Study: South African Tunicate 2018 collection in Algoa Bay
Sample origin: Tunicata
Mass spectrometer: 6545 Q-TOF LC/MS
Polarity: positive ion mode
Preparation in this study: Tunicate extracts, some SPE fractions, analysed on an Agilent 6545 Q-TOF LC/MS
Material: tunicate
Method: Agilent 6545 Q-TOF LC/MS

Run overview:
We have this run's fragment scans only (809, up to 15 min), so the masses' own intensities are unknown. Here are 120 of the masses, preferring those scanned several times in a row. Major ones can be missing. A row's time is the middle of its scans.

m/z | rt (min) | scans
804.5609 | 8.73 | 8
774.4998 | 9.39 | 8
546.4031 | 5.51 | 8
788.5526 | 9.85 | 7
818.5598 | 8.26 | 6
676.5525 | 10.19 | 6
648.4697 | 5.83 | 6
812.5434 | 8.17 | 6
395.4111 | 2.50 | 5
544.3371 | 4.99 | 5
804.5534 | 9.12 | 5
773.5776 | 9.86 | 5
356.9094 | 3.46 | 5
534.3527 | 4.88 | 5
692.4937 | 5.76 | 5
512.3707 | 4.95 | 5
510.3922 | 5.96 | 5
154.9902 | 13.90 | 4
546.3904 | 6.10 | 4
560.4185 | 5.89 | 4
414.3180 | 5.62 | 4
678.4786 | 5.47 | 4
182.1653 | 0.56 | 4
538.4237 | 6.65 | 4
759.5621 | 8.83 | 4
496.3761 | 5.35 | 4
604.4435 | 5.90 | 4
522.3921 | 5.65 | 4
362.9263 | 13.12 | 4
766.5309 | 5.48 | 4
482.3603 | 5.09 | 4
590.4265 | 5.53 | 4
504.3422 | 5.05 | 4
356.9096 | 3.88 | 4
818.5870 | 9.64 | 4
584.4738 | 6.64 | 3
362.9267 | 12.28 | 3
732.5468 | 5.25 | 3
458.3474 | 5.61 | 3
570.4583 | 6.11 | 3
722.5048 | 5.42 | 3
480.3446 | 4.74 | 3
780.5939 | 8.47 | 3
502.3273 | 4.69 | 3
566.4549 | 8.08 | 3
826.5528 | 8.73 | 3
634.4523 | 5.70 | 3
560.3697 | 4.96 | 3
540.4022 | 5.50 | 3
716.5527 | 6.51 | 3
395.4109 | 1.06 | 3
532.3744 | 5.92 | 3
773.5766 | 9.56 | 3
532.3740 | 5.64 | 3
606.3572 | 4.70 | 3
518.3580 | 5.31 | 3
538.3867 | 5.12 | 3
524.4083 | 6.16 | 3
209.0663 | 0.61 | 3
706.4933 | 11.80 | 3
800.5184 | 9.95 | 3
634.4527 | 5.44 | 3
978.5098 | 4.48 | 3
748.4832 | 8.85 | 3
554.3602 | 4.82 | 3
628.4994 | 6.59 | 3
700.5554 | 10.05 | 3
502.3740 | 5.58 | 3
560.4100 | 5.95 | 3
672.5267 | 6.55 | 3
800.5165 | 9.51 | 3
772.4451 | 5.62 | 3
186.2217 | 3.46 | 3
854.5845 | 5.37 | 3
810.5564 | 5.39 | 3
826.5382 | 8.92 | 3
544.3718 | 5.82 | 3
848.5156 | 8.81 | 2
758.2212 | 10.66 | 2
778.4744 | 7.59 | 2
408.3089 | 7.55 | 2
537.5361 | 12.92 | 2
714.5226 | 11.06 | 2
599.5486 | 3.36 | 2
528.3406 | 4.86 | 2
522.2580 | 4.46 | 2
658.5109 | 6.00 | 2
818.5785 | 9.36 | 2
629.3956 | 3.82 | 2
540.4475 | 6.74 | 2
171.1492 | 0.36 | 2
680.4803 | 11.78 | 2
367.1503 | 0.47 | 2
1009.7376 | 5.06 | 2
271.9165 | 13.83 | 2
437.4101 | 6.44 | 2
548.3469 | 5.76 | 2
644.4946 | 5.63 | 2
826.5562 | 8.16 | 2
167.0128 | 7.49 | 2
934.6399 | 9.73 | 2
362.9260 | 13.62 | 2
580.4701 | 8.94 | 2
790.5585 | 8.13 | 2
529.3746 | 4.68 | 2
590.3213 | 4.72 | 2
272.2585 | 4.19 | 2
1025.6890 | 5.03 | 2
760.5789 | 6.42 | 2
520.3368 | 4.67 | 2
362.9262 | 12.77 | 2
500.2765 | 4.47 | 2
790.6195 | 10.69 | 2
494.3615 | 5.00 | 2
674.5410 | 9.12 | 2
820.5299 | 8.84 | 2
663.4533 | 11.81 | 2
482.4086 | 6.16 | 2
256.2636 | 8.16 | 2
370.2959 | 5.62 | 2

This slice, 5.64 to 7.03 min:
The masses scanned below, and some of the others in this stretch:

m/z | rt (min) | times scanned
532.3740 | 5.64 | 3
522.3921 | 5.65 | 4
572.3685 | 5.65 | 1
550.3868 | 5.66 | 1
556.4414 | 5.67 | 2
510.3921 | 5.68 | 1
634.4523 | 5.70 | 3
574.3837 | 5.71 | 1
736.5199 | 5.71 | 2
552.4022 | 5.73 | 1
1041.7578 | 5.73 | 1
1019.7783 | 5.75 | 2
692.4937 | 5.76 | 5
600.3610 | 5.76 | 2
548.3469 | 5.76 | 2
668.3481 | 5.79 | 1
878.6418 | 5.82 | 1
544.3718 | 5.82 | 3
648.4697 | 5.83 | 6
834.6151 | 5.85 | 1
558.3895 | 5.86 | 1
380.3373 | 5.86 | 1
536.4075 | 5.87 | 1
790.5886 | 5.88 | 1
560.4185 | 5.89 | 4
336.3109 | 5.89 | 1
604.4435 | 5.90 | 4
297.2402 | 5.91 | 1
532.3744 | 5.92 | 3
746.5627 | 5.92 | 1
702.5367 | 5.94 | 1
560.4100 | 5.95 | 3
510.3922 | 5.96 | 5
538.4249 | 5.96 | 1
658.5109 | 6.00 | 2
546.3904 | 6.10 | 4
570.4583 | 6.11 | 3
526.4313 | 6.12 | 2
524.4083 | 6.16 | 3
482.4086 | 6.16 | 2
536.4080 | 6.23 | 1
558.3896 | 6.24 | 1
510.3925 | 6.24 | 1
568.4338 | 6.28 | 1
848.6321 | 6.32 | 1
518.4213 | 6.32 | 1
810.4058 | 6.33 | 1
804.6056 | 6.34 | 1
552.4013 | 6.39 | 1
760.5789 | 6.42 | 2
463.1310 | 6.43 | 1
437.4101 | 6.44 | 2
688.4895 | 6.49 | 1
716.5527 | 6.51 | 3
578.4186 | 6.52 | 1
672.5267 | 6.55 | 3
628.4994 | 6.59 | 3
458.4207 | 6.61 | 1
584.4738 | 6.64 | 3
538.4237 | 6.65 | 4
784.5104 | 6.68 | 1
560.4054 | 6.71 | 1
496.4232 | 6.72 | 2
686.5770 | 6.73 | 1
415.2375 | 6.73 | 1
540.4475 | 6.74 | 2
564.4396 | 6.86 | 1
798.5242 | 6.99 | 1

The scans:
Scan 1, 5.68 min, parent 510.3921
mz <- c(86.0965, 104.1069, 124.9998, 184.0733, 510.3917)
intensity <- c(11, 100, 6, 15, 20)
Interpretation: Likely the lipid LPC O-18:0 (C26H56NO6P, [M+H]+).
Assigned peaks:
- m/z 510.3917 C26H57NO6P+ precursor
- m/z 124.9998 C2H6O4P+
- m/z 104.1069 C5H14NO+
- m/z 86.0965 C5H12N+

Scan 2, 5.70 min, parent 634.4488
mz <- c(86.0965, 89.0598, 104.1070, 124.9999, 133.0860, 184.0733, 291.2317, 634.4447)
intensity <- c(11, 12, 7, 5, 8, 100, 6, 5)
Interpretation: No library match. Formula: undetermined. Low-mass fragments fit 104.1070 C5H14NO+, 89.0598 C4H9O2+, 86.0965 C5H12N+.

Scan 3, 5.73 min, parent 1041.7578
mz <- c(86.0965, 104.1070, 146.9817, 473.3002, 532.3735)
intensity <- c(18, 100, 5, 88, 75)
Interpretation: Appears at about the same time as scan 1, and together they fit one molecule, C26H56NO6P, as [M+H]+ there and [2M+Na]+ here. Likely the lipid LPC O-18:0 (C26H56NO6P, [2M+Na]+). This ion alone may not settle the call.
Assigned peaks:
- m/z 104.1070 C5H14NO+
- m/z 86.0965 C5H12N+

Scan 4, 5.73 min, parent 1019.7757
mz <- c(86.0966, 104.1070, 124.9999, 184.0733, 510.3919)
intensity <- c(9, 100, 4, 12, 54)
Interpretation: Elutes with scan 1, and the two masses fit one molecule, C26H56NO6P, as [M+H]+ there and [2M+H]+ here. So this ion is probably C52H113N2O12P2+.
Assigned peaks:
- m/z 124.9999 C2H6O4P+
- m/z 104.1070 C5H14NO+
- m/z 86.0966 C5H12N+

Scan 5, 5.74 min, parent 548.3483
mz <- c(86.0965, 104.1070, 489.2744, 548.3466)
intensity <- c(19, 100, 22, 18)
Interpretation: Appears at about the same time as scan 1, and together they fit one molecule, C26H56NO6P, as [M+H]+ there and [M+K]+ here. Tentatively the lipid PC O-18:0 (C26H56NO6P, [M+K]+). This ion alone may not settle the call.
Assigned peaks:
- m/z 548.3466 C26H56KNO6P+ precursor
- m/z 489.2744 C23H47KO6P+ (C3H9N lost)
- m/z 104.1070 C5H14NO+
- m/z 86.0965 C5H12N+

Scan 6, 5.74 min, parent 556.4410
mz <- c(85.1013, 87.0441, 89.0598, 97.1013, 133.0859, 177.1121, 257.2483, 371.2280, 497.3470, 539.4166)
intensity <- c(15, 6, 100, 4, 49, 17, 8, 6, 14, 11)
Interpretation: [M+NH4]+ of C28H58O9; a weak lead is Octaethylene glycol monododecyl ether, CCCCCCCCCCCCOCCOCCOCCOCCOCCOCCOCCOCCO or something close to it. Class: Organooxygen compounds.
Assigned peaks:
- m/z 539.4166 C28H59O9+ (NH3 lost)
- m/z 371.2280 C16H35O9+ (C12H27N lost)
- m/z 257.2483 C16H33O2+
- m/z 177.1121 C8H17O4+
- m/z 133.0859 C6H13O3+
- m/z 97.1013 C7H13+
- m/z 89.0598 C4H9O2+
- m/z 87.0441 C4H7O2+
- m/z 85.1013 C6H13+

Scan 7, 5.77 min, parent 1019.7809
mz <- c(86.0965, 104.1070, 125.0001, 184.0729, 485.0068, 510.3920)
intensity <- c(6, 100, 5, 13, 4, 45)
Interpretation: Elutes with scan 1, and the two masses fit one molecule, C26H56NO6P, as [M+H]+ there and [2M+H]+ here. The ion is then C52H113N2O12P2+.
Assigned peaks:
- m/z 125.0001 C2H6O4P+
- m/z 104.1070 C5H14NO+
- m/z 86.0965 C5H12N+

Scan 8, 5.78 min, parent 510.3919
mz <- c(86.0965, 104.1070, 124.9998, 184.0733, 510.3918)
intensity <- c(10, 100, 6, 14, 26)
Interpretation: Likely the lipid LPC O-18:0 (C26H56NO6P, [M+H]+).
Assigned peaks:
- m/z 510.3918 C26H57NO6P+ precursor
- m/z 124.9998 C2H6O4P+
- m/z 104.1070 C5H14NO+
- m/z 86.0965 C5H12N+

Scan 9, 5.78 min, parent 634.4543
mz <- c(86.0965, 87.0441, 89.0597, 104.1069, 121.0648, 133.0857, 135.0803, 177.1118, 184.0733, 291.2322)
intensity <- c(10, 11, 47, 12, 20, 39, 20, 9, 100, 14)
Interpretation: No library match. Formula: undetermined. Low-mass fragments fit 104.1069 C5H14NO+, 89.0597 C4H9O2+, 87.0441 C4H7O2+, 86.0965 C5H12N+.

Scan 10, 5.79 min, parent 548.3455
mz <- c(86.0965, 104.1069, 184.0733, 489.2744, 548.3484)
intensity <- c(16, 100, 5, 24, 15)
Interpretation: Elutes with scan 1, and the two masses fit one molecule, C26H56NO6P, as [M+H]+ there and [M+K]+ here. Going by this scan only: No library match. Formula: undetermined. Losses from the precursor: C3H9N to 489.2744. Low-mass fragments fit 104.1069 C5H14NO+, 86.0965 C5H12N+.

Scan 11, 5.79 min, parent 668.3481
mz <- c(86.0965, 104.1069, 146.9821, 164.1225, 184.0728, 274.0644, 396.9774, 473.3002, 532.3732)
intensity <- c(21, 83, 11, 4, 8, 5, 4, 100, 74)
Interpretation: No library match. Formula: undetermined. Low-mass fragments fit 104.1069 C5H14NO+, 86.0965 C5H12N+.

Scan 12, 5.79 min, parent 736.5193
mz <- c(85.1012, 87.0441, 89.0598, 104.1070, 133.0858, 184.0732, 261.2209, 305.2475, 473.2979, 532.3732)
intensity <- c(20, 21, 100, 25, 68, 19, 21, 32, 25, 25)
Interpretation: Best ion formula, uncertain: C38H74NO12+. A better scan would help confirm this.
Assigned peaks:
- m/z 305.2475 C20H33O2+
- m/z 261.2209 C18H29O+
- m/z 133.0858 C6H13O3+
- m/z 89.0598 C4H9O2+
- m/z 87.0441 C4H7O2+
- m/z 85.1012 C6H13+

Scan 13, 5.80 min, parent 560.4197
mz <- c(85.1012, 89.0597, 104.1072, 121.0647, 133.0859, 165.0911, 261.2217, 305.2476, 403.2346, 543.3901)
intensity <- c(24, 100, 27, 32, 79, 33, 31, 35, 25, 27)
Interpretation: Best ion formula, uncertain: C30H58NO8+. A better scan would help confirm this.
Assigned peaks:
- m/z 543.3901 C30H55O8+ (NH3 lost)
- m/z 403.2346 C20H35O8+ (C10H23N lost)
- m/z 305.2476 C20H33O2+
- m/z 261.2217 C18H29O+
- m/z 165.0911 C10H13O2+
- m/z 121.0647 C8H9O+
- m/z 85.1012 C6H13+

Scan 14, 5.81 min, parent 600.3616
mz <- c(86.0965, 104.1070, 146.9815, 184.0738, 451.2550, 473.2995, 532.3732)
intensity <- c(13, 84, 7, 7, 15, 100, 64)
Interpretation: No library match. Formula candidates: C31H51N3NaO7+ 0.09. Low-mass fragments fit 104.1070 C5H14NO+, 86.0965 C5H12N+.

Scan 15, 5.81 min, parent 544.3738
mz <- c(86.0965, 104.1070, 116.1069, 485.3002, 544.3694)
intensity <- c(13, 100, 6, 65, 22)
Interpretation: Likely the lipid LPC O-19:1 (C27H56NO6P, [M+Na]+).
Assigned peaks:
- m/z 544.3694 C27H56NNaO6P+ precursor
- m/z 485.3002 C24H47NaO6P+ (C3H9N lost)
- m/z 116.1069 C6H14NO+
- m/z 104.1070 C5H14NO+
- m/z 86.0965 C5H12N+

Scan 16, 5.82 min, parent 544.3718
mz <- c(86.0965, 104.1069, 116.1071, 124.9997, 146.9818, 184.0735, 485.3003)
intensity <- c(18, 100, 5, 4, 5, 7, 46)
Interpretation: Likely the lipid LPC O-19:1 (C27H56NO6P, [M+Na]+).
Assigned peaks:
- m/z 485.3003 C24H47NaO6P+ (C3H9N lost)
- m/z 146.9818 C2H5NaO4P+
- m/z 116.1071 C6H14NO+
- m/z 104.1069 C5H14NO+
- m/z 86.0965 C5H12N+

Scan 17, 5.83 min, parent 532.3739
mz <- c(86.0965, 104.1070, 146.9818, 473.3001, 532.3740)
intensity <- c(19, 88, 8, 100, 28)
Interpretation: Comes out with scan 8, and together they fit one molecule, C26H56NO6P, as [M+H]+ there and [M+Na]+ here. Likely the lipid LPC O-18:0 (C26H56NO6P, [M+Na]+).
Assigned peaks:
- m/z 532.3740 C26H56NNaO6P+ precursor
- m/z 473.3001 C23H47NaO6P+ (C3H9N lost)
- m/z 146.9818 C2H5NaO4P+
- m/z 104.1070 C5H14NO+
- m/z 86.0965 C5H12N+

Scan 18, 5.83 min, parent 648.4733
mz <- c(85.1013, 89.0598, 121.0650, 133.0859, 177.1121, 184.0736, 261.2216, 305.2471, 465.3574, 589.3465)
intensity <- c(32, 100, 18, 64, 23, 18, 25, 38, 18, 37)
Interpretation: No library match. Formula: undetermined. Low-mass fragments fit 89.0598 C4H9O2+, 85.1013 C6H13+.

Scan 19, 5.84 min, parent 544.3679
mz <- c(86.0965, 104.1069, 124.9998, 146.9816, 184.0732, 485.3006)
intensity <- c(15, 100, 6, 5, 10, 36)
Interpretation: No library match. Formula: undetermined. Low-mass fragments fit 104.1069 C5H14NO+, 86.0965 C5H12N+.

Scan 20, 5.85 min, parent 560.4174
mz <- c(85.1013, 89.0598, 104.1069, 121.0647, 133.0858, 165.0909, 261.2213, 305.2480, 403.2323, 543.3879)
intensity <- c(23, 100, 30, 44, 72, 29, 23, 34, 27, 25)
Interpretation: Best ion formula, uncertain: C30H58NO8+. A better scan would help confirm this.
Assigned peaks:
- m/z 543.3879 C30H55O8+ (NH3 lost)
- m/z 403.2323 C20H35O8+ (C10H23N lost)
- m/z 305.2480 C20H33O2+
- m/z 261.2213 C18H29O+
- m/z 165.0909 C10H13O2+
- m/z 121.0647 C8H9O+
- m/z 85.1013 C6H13+

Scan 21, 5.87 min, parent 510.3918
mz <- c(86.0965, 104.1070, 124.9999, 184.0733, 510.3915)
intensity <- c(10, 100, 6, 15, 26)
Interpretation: Likely the lipid LPC O-18:0 (C26H56NO6P, [M+H]+).
Assigned peaks:
- m/z 510.3915 C26H57NO6P+ precursor
- m/z 124.9999 C2H6O4P+
- m/z 104.1070 C5H14NO+
- m/z 86.0965 C5H12N+

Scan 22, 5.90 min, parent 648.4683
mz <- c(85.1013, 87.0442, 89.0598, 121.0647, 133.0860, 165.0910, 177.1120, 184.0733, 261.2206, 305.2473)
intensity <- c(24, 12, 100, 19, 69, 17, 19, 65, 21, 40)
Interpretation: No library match. Formula: undetermined. Low-mass fragments fit 89.0598 C4H9O2+, 87.0442 C4H7O2+, 85.1013 C6H13+.

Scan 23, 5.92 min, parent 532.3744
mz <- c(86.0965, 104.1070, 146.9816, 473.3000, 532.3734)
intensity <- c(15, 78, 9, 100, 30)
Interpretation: Appears at about the same time as scan 8, and together they fit one molecule, C26H56NO6P, as [M+H]+ there and [M+Na]+ here. Likely the lipid LPC O-18:0 (C26H56NO6P, [M+Na]+).
Assigned peaks:
- m/z 532.3734 C26H56NNaO6P+ precursor
- m/z 473.3000 C23H47NaO6P+ (C3H9N lost)
- m/z 146.9816 C2H5NaO4P+
- m/z 104.1070 C5H14NO+
- m/z 86.0965 C5H12N+

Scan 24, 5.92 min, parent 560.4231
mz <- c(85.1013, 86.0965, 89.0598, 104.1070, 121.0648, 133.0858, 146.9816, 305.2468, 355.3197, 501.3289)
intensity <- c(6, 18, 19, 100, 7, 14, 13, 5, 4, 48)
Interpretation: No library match. Formula: undetermined. Low-mass fragments fit 104.1070 C5H14NO+, 89.0598 C4H9O2+, 86.0965 C5H12N+, 85.1013 C6H13+.

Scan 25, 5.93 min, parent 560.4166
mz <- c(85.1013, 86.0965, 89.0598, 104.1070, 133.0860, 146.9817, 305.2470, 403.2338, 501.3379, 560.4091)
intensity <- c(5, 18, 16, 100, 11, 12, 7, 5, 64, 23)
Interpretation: Ion formula C30H58NO8+; adduct and structure open. A better scan would help confirm this.
Assigned peaks:
- m/z 560.4091 C30H58NO8+ precursor
- m/z 403.2338 C20H35O8+ (C10H23N lost)
- m/z 305.2470 C20H33O2+
- m/z 85.1013 C6H13+

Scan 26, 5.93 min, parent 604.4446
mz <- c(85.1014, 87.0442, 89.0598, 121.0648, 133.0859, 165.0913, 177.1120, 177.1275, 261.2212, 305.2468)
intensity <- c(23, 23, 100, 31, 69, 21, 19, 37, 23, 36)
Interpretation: Best ion formula, uncertain: C32H62NO9+. A better scan would help confirm this.
Assigned peaks:
- m/z 305.2468 C20H33O2+
- m/z 261.2212 C18H29O+
- m/z 177.1275 C12H17O+
- m/z 165.0913 C10H13O2+
- m/z 121.0648 C8H9O+
- m/z 87.0442 C4H7O2+
- m/z 85.1014 C6H13+

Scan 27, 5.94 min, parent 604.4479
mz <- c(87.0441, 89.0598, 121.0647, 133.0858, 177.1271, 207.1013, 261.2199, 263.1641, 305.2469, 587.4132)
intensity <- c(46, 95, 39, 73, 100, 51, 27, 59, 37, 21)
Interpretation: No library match. Formula: undetermined. Low-mass fragments fit 89.0598 C4H9O2+, 87.0441 C4H7O2+.

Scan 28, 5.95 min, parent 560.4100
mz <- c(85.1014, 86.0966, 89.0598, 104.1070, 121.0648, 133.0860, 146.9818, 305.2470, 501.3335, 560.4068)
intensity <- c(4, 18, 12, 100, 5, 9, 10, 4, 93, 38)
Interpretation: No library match. Formula candidates: C37H54NO3+ 0.37. Low-mass fragments fit 104.1070 C5H14NO+, 89.0598 C4H9O2+, 86.0966 C5H12N+.

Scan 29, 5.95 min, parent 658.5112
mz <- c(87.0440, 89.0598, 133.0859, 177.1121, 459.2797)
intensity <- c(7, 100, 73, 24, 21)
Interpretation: C33H72NO11+; most likely C33H68O11 as [M+NH4]+. No structure assigned. Class: Organooxygen compounds.
Ranked candidates for C33H68O11 [M+NH4]+:
- C13-Alcohol-10-ethoxylate, CCCCCCCCCCCCCOCCOCCOCCOCCOCCOCCOCCOCCOCCOCCO (0.23)
- CCCCCCCCCCCC(C)OCCOCCOCCOCCOCCOCCOCCOCCOCCOCCO (0.20)
- CC(C)CCCCCCCCCCOCCOCCOCCOCCOCCOCCOCCOCCOCCOCCO (0.05)
- none of these (0.52)
Assigned peaks:
- m/z 459.2797 C20H43O11+ (C13H29N lost)
- m/z 177.1121 C8H17O4+
- m/z 133.0859 C6H13O3+
- m/z 89.0598 C4H9O2+
- m/z 87.0440 C4H7O2+

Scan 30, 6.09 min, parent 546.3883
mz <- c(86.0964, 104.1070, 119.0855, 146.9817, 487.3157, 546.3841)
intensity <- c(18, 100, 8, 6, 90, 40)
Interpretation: [M+Na]+ of C27H58NO6P; a weak lead is Edelfosine, CCCCCCCCCCCCCCCCCCOCC(COP(=O)([O-])OCC[N+](C)(C)C)OC or something close to it. Class: Glycerophospholipids.
Assigned peaks:
- m/z 546.3841 C27H58NNaO6P+ precursor
- m/z 487.3157 C24H49NaO6P+ (C3H9N lost)
- m/z 146.9817 C2H5NaO4P+
- m/z 119.0855 C9H11+
- m/z 104.1070 C5H14NO+
- m/z 86.0964 C5H12N+

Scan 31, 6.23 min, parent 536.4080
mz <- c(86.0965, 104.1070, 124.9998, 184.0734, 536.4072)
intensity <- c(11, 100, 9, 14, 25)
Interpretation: Likely the lipid LPC O-20:1 (C28H58NO6P, [M+H]+).
Assigned peaks:
- m/z 536.4072 C28H59NO6P+ precursor
- m/z 124.9998 C2H6O4P+
- m/z 104.1070 C5H14NO+
- m/z 86.0965 C5H12N+

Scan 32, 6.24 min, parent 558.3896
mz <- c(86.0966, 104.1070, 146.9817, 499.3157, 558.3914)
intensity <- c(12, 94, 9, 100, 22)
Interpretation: Elutes with scan 31, and the two masses fit one molecule, C28H58NO6P, as [M+H]+ there and [M+Na]+ here. That would make the ion C28H58NNaO6P+.
Assigned peaks:
- m/z 558.3914 C28H58NNaO6P+ precursor
- m/z 499.3157 C25H49NaO6P+ (C3H9N lost)
- m/z 146.9817 C2H5NaO4P+
- m/z 104.1070 C5H14NO+
- m/z 86.0966 C5H12N+

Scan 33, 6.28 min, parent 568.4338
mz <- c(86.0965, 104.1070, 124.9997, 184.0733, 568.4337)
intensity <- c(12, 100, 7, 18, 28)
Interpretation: Best ion formula, uncertain: C29H63NO7P+. Class: Glycerophospholipids.
Assigned peaks:
- m/z 568.4337 C29H63NO7P+ precursor
- m/z 124.9997 C2H6O4P+
- m/z 104.1070 C5H14NO+
- m/z 86.0965 C5H12N+

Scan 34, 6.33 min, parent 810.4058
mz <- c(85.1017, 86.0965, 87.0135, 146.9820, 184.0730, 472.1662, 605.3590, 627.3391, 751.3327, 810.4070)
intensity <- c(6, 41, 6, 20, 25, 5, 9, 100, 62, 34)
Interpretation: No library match. Formula: undetermined. Losses from the precursor: C3H9N to 751.3327. Low-mass fragments fit 86.0965 C5H12N+, 85.1017 C6H13+.

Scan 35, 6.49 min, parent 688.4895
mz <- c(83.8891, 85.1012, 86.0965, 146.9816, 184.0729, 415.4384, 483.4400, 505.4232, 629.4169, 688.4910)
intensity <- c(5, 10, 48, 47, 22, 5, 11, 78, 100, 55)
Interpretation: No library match. Formula candidates: C35H72NNaO8P+ 0.46. Losses from the precursor: C3H9N to 629.4169. Low-mass fragments fit 86.0965 C5H12N+, 85.1012 C6H13+.

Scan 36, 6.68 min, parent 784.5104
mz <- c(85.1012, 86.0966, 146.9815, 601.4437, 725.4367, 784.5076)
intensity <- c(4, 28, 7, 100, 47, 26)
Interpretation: Likely the lipid PC 32:2;O2 (C40H76NO10P, [M+Na]+).
Assigned peaks:
- m/z 784.5076 C40H76NNaO10P+ precursor
- m/z 725.4367 C37H67NaO10P+ (C3H9N lost)
- m/z 146.9815 C2H5NaO4P+
- m/z 86.0966 C5H12N+
- m/z 85.1012 C6H13+

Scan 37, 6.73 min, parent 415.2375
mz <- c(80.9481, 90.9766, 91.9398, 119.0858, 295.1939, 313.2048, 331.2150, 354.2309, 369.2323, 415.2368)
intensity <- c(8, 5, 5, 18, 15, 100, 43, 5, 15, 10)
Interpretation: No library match. Formula candidates: C19H35N4O4S+ 0.09. Losses from the precursor: CH2O2 to 369.2323. Low-mass fragments fit 119.0858 C9H11+.

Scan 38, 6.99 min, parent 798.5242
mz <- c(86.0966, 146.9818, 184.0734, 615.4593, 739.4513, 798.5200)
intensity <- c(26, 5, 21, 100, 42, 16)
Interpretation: Best ion formula, uncertain: C41H78NNaO10P+.
Assigned peaks:
- m/z 798.5200 C41H78NNaO10P+ precursor
- m/z 739.4513 C38H69NaO10P+ (C3H9N lost)
- m/z 146.9818 C2H5NaO4P+
- m/z 86.0966 C5H12N+

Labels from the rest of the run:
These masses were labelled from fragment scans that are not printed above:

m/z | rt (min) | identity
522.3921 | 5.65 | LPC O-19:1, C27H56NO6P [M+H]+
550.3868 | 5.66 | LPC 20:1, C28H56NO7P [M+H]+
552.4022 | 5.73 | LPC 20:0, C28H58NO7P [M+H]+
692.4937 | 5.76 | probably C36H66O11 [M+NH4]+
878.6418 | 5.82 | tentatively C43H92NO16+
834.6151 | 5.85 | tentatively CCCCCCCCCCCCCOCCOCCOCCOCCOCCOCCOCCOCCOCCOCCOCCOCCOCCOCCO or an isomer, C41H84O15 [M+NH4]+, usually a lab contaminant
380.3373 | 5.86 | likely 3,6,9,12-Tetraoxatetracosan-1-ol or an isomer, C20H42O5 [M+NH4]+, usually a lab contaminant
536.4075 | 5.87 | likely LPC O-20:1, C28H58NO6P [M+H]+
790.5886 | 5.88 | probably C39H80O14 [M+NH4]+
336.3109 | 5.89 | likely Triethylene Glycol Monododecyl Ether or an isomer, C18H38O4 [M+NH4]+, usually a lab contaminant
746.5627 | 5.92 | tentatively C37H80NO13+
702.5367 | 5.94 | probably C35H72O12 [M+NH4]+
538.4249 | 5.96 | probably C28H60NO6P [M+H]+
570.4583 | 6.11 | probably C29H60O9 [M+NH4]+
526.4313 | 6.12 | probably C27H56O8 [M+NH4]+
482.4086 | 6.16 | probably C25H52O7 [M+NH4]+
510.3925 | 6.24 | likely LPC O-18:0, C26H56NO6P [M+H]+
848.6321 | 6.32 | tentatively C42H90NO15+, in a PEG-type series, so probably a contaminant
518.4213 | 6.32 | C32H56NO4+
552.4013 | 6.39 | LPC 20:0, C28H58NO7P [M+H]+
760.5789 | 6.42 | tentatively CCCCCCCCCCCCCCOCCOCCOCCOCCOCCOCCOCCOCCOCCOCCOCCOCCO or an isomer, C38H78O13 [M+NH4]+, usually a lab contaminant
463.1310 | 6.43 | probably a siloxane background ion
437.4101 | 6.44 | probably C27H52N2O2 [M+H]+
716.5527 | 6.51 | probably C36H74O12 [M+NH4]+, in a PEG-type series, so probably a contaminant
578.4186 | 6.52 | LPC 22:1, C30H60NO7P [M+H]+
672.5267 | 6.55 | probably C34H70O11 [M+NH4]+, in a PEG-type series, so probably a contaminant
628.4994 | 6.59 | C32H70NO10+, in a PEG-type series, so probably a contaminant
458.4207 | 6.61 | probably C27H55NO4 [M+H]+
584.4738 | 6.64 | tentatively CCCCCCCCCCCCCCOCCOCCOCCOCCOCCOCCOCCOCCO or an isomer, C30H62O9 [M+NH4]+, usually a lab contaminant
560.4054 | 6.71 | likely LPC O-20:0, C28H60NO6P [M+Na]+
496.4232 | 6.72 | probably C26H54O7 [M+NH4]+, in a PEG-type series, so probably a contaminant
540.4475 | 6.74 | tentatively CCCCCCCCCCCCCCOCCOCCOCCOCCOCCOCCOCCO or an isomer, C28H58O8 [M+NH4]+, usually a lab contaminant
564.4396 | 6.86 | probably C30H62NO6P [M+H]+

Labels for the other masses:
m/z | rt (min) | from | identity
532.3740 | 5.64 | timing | probably [M+Na]+ of the molecule that gives 510.3921 (likely LPC O-18:0)
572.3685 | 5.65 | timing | probably [M+Na]+ of the molecule that gives 550.3868 (LPC 20:1)
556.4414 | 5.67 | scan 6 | tentatively Octaethylene glycol monododecyl ether or an isomer, C28H58O9 [M+NH4]+, usually a lab contaminant
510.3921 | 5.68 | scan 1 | likely LPC O-18:0, C26H56NO6P [M+H]+
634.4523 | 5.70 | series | likely an ethoxylated polymer, in a series with steps of C2H4O
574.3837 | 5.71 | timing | probably [M+Na]+ of the molecule that gives 552.4022 (LPC 20:0)
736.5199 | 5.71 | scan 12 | tentatively C38H74NO12+
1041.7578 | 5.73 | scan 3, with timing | probably [2M+Na]+ of the molecule that gives 510.3921 (likely LPC O-18:0)
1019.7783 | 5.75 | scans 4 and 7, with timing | probably [2M+H]+ of the molecule that gives 510.3921 (likely LPC O-18:0)
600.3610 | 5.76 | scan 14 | unknown
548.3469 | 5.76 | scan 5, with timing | probably [M+K]+ of the molecule that gives 510.3921 (likely LPC O-18:0)
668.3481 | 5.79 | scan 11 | unknown
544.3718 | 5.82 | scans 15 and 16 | likely LPC O-19:1, C27H56NO6P [M+Na]+
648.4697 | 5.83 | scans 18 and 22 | unknown
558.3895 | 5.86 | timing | probably [M+Na]+ of the molecule that gives 536.4075 (likely LPC O-20:1)
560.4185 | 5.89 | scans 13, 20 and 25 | tentatively C30H58NO8+
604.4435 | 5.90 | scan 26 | tentatively C32H62NO9+
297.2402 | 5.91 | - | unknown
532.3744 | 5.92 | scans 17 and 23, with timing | probably [M+Na]+ of the molecule that gives 510.3922 (likely LPC O-18:0)
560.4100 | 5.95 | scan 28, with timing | probably [M+Na]+ of the molecule that gives 538.4249 (C28H60NO6P)
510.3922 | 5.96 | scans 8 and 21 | likely LPC O-18:0, C26H56NO6P [M+H]+
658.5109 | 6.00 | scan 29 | probably C33H68O11 [M+NH4]+
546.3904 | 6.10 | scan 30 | tentatively Edelfosine or an isomer, C27H58NO6P [M+Na]+
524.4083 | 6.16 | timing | probably [M+H]+ of the molecule that gives 546.3904 (tentatively Edelfosine or an isomer)
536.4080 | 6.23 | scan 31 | likely LPC O-20:1, C28H58NO6P [M+H]+
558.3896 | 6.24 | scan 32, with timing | probably [M+Na]+ of the molecule that gives 536.4080 (likely LPC O-20:1)
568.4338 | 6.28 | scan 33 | tentatively C29H63NO7P+
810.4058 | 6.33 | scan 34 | unknown
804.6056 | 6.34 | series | likely an ethoxylated polymer, in a series with steps of C2H4O
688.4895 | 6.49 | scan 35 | unknown
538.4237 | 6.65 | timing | probably [M+H]+ of the molecule that gives 560.4054 (likely LPC O-20:0)
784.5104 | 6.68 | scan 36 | likely PC 32:2;O2, C40H76NO10P [M+Na]+
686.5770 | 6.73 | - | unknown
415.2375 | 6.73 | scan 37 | unknown
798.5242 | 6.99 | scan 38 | tentatively C41H78NNaO10P+

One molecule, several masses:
- At 5.66 min, 2 masses probably come from one molecule, LPC 20:1 (C28H56NO7P): 550.3868 [M+H]+ and 572.3685 [M+Na]+.
- At 5.68 min, 5 masses probably come from one molecule, likely LPC O-18:0 (C26H56NO6P): 510.3921 [M+H]+, 532.3740 [M+Na]+, 548.3469 [M+K]+, 1019.7783 [2M+H]+ and 1041.7578 [2M+Na]+.
- At 5.73 min, 2 masses probably come from one molecule, LPC 20:0 (C28H58NO7P): 552.4022 [M+H]+ and 574.3837 [M+Na]+.
- At 5.87 min, 2 masses probably come from one molecule, likely LPC O-20:1 (C28H58NO6P): 536.4075 [M+H]+ and 558.3895 [M+Na]+.
- At 5.96 min, 2 masses probably come from one molecule, likely LPC O-18:0 (C26H56NO6P): 510.3922 [M+H]+ and 532.3744 [M+Na]+.
- At 5.96 min, 2 masses probably come from one molecule, C28H60NO6P: 538.4249 [M+H]+ and 560.4100 [M+Na]+.
- At 6.10 min, 2 masses probably come from one molecule, tentatively Edelfosine or an isomer (C27H58NO6P): 546.3904 [M+Na]+ and 524.4083 [M+H]+.
- At 6.23 min, 2 masses probably come from one molecule, likely LPC O-20:1 (C28H58NO6P): 536.4080 [M+H]+ and 558.3896 [M+Na]+.
- At 6.71 min, 2 masses probably come from one molecule, likely LPC O-20:0 (C28H60NO6P): 560.4054 [M+Na]+ and 538.4237 [M+H]+.